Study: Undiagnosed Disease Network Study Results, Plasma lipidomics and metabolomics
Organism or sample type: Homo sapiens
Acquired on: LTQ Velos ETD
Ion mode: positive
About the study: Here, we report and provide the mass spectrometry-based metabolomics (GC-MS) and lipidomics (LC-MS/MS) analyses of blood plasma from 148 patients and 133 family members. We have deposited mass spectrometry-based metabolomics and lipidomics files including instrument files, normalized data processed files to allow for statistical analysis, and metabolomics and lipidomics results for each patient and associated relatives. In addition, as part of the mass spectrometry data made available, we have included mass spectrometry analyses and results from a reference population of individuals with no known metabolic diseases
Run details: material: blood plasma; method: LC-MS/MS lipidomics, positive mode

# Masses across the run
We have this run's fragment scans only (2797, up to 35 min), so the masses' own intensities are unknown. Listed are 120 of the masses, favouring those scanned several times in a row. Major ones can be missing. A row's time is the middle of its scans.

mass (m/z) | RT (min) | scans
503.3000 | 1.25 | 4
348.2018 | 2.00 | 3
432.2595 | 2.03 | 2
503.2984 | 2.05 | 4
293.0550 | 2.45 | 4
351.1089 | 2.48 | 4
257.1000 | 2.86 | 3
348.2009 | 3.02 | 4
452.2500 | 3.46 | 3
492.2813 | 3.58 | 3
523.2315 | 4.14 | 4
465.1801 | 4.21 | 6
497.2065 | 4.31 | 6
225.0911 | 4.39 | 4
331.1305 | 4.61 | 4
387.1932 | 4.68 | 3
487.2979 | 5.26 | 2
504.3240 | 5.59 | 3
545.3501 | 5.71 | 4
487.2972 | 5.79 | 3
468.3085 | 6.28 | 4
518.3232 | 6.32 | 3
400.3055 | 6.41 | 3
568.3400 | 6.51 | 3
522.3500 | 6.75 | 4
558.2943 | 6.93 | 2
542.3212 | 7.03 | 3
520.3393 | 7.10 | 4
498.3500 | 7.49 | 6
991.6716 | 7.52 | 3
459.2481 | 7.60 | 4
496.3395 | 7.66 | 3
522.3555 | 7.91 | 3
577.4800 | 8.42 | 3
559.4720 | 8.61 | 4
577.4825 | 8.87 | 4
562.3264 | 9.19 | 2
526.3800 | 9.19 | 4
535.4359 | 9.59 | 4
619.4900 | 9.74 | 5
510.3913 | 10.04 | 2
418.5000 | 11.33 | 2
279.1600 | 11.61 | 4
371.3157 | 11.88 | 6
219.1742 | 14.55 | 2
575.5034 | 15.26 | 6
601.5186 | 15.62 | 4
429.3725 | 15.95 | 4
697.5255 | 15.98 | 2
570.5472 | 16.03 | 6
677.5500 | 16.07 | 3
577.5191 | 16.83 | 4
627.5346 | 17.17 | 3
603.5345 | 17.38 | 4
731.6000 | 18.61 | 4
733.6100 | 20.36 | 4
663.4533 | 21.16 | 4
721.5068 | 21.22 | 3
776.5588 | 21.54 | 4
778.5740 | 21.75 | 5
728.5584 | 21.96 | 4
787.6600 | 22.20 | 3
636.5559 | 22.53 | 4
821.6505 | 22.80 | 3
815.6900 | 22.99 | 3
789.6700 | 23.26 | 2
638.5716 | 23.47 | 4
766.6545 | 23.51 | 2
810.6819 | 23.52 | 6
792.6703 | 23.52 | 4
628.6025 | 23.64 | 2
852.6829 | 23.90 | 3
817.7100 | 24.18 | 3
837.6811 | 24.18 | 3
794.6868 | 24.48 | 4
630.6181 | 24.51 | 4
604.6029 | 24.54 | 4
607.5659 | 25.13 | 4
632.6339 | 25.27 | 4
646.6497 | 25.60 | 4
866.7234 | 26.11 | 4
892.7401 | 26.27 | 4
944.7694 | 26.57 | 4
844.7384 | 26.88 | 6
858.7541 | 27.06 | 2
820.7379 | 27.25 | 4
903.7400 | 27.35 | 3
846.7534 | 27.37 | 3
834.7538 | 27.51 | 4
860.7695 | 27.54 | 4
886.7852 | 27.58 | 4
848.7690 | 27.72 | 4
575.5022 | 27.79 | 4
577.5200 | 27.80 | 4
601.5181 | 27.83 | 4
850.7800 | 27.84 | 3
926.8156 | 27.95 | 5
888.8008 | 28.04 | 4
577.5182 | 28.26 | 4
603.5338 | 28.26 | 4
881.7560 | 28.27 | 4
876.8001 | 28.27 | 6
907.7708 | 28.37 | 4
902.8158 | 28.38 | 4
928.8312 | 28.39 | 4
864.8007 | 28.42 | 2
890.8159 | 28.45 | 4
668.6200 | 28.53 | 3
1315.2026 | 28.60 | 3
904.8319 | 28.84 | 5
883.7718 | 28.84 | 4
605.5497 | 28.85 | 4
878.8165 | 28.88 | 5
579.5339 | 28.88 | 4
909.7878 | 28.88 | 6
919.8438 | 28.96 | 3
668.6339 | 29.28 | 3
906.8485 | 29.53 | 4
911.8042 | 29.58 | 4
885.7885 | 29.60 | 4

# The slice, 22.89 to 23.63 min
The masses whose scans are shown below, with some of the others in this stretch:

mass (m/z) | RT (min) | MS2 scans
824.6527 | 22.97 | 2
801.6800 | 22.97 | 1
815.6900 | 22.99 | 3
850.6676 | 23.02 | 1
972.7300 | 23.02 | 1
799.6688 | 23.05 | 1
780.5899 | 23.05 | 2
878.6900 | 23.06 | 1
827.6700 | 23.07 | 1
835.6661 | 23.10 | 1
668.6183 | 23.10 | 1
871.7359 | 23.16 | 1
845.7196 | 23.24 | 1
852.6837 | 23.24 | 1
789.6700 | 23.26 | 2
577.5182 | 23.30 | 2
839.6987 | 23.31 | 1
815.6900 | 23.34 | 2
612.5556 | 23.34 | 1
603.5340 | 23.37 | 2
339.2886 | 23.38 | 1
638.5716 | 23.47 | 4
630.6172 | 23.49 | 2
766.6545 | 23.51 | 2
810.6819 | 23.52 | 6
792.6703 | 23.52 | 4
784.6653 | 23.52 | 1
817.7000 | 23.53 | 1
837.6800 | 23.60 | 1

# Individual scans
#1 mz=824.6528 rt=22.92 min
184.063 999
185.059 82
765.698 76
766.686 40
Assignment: Best ion formula, uncertain: C48H91NO7P+.

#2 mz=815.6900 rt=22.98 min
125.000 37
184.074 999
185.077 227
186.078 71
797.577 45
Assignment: Tentatively the lipid SM 42:2;O2 (C47H93N2O6P, [M+H]+). The selected precursor is its M+2 isotope peak. Estimated probability 0.58.

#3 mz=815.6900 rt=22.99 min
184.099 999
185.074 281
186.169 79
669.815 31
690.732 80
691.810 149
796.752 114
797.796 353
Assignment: Tentatively the lipid SM 42:2;O2 (C47H93N2O6P, [M+H]+). The selected precursor is its M+2 isotope peak. Estimated probability 0.59.

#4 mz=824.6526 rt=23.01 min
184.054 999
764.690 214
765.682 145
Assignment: Best ion formula, uncertain: C48H91NO7P+. This scan alone may not settle the call.

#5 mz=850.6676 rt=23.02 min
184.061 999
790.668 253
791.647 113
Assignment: Probably PC O-42:5, C50H92NO7P, as [M+H]+. This scan alone may not settle the call. Estimated probability 0.75.
Annotated peaks:
- 184.061 = C8H10NO4+

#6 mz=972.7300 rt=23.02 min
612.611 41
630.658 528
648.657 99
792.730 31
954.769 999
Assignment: Best ion formula, uncertain: C54H102NO13+. This scan alone may not settle the call. Much of the strong signal is not assigned to this ion.

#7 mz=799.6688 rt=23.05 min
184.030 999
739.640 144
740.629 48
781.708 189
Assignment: Best ion formula, uncertain: C46H92N2O6P+. This scan alone may not settle the call.

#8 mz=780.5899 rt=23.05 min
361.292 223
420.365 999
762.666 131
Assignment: Best ion formula, uncertain: C45H83NO7P+. This scan alone may not settle the call.

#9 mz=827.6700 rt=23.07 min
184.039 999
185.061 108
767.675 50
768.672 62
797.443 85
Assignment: Tentatively the lipid PC O-40:3 (C48H92NO7P, [M+H]+). The selected precursor is its M+1 isotope peak. Estimated probability 0.68.

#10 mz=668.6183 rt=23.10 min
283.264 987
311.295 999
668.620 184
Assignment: Best ion formula, uncertain: C41H82NO5+.
Annotated peaks:
- 283.264 = C18H35O2+
- 311.295 = C20H39O2+
- 668.620 = C41H82NO5+ precursor

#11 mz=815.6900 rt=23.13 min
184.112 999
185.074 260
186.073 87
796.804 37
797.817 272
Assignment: Probably SM 42:2;O2, C47H93N2O6P, as [M+H]+. The selected precursor is its M+2 isotope peak. Estimated probability 0.76.

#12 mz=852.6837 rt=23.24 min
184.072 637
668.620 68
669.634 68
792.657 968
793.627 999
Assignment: Best ion formula, uncertain: C50H95NO7P+.

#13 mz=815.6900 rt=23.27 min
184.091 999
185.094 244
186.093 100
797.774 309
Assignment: Best ion formula, uncertain: C47H94N2O6P+. The selected precursor is its M+2 isotope peak.

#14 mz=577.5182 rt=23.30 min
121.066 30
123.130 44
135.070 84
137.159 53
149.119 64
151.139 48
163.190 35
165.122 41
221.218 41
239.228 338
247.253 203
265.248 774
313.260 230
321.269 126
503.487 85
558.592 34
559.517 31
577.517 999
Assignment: Composition C37H69O4+; not identified further. This scan alone may not settle the call. Much of the strong signal is not assigned to this ion.

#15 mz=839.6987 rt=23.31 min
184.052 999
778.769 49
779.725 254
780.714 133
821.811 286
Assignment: Probably SM 44:3;O2, C49H95N2O6P, as [M+H]+. This scan alone may not settle the call. Estimated probability 0.74.

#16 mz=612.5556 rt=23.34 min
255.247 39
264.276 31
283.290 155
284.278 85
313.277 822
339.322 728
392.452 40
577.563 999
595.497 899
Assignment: Composition C37H74NO5+; not identified further. This scan alone may not settle the call. Much of the strong signal is not assigned to this ion.

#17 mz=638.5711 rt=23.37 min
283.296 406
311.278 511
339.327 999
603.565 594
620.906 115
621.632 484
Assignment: Best ion formula, uncertain: C39H76NO5+. Much of the strong signal is not assigned to this ion.

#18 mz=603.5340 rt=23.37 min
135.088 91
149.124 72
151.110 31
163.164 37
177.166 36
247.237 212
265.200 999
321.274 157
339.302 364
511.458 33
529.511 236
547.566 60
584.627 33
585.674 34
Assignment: Best ion formula, uncertain: C39H71O4+. Much of the strong signal is not assigned to this ion.

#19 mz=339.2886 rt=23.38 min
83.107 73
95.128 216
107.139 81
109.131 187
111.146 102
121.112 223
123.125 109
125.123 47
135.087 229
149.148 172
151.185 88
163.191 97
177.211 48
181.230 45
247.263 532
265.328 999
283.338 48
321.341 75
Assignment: Composition C21H39O3+; not identified further. This scan alone may not settle the call. Much of the strong signal is not assigned to this ion.

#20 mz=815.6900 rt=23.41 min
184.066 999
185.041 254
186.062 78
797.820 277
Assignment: Best ion formula, uncertain: C47H94N2O6P+. The selected precursor is its M+2 isotope peak.

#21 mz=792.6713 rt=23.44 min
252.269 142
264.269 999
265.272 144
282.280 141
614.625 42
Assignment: Tentatively the lipid HexCer 42:2;O2 (C48H91NO8, [M+H-H2O]+). Estimated probability 0.70.
Annotated peaks:
- 252.269 = C17H34N+
- 264.269 = C18H34N+
- 282.280 = C18H36NO+
- 614.625 = C42H80NO+

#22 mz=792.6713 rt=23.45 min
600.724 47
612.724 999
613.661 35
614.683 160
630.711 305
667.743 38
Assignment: Composition C48H90NO7+; not identified further. This scan alone may not settle the call. Much of the strong signal is not assigned to this ion.

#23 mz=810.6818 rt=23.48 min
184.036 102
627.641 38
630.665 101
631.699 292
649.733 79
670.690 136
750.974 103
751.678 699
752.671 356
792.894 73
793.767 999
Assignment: Best ion formula, uncertain: C48H92NO8+. This scan alone may not settle the call.

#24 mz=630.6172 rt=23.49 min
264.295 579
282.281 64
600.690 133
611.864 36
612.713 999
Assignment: Composition C42H80NO2+; not identified further. This scan alone may not settle the call. Much of the strong signal is not assigned to this ion.

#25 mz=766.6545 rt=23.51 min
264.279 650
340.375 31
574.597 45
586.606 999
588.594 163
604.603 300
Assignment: Likely formula C46H89NO8 ([M+H-H2O]+, ion C46H88NO7+). This scan alone may not settle the call. Estimated probability 0.92.
Annotated peaks:
- 604.603 = C40H78NO2+

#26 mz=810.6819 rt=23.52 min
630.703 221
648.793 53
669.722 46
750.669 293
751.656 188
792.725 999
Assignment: Best ion formula, uncertain: C48H92NO8+. This scan alone may not settle the call. Much of the strong signal is not assigned to this ion.

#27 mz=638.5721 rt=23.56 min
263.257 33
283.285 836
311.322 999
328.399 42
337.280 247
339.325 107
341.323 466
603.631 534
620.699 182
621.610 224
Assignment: Best ion formula, uncertain: C39H76NO5+. Much of the strong signal is not assigned to this ion.

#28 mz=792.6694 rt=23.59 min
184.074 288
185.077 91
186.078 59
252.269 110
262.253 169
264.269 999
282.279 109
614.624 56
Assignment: Tentatively the lipid HexCer 42:2;O2 (C48H91NO8, [M+H-H2O]+). Estimated probability 0.56.
Annotated peaks:
- 252.269 = C17H34N+
- 262.253 = C18H32N+
- 264.269 = C18H34N+
- 282.279 = C18H36NO+
- 614.624 = C42H80NO+

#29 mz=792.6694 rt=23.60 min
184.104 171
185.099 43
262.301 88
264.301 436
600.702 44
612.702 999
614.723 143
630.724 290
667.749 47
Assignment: Best ion formula, uncertain: C48H90NO7+. This scan alone may not settle the call. Much of the strong signal is not assigned to this ion.

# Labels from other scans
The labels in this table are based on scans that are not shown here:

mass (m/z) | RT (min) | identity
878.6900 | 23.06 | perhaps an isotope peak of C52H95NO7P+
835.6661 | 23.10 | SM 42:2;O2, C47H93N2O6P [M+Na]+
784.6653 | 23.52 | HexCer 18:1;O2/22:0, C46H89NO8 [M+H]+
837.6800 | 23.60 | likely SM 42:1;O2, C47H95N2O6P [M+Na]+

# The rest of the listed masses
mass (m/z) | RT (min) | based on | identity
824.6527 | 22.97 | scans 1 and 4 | tentatively C48H91NO7P+
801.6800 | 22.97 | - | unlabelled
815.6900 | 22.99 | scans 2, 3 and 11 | perhaps an isotope peak of C47H94N2O6P+
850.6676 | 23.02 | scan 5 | likely PC O-42:5, C50H92NO7P [M+H]+
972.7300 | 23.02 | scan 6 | tentatively C54H102NO13+ (the spectrum may be mixed)
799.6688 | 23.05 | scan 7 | tentatively C46H92N2O6P+
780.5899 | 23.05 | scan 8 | tentatively C45H83NO7P+
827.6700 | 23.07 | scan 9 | perhaps an isotope peak of C48H93NO7P+
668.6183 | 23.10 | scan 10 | tentatively C41H82NO5+
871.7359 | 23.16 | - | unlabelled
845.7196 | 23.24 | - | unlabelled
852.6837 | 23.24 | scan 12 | tentatively C50H95NO7P+
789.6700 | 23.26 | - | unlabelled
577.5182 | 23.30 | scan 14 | probably C37H69O4+ (the spectrum may be mixed)
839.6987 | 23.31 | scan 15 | likely SM 44:3;O2, C49H95N2O6P [M+H]+
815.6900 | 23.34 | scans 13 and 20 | perhaps an isotope peak of C47H94N2O6P+
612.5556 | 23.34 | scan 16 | probably C37H74NO5+ (the spectrum may be mixed)
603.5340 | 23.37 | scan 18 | tentatively C39H71O4+ (the spectrum may be mixed)
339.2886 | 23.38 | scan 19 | probably C21H39O3+ (the spectrum may be mixed)
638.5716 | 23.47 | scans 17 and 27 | tentatively C39H76NO5+ (the spectrum may be mixed)
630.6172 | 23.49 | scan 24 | probably C42H80NO2+ (the spectrum may be mixed)
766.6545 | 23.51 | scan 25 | probably C46H89NO8 [M+H-H2O]+
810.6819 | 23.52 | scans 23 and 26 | tentatively C48H92NO8+
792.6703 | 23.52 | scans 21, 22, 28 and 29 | tentatively HexCer 42:2;O2, C48H91NO8 [M+H-H2O]+
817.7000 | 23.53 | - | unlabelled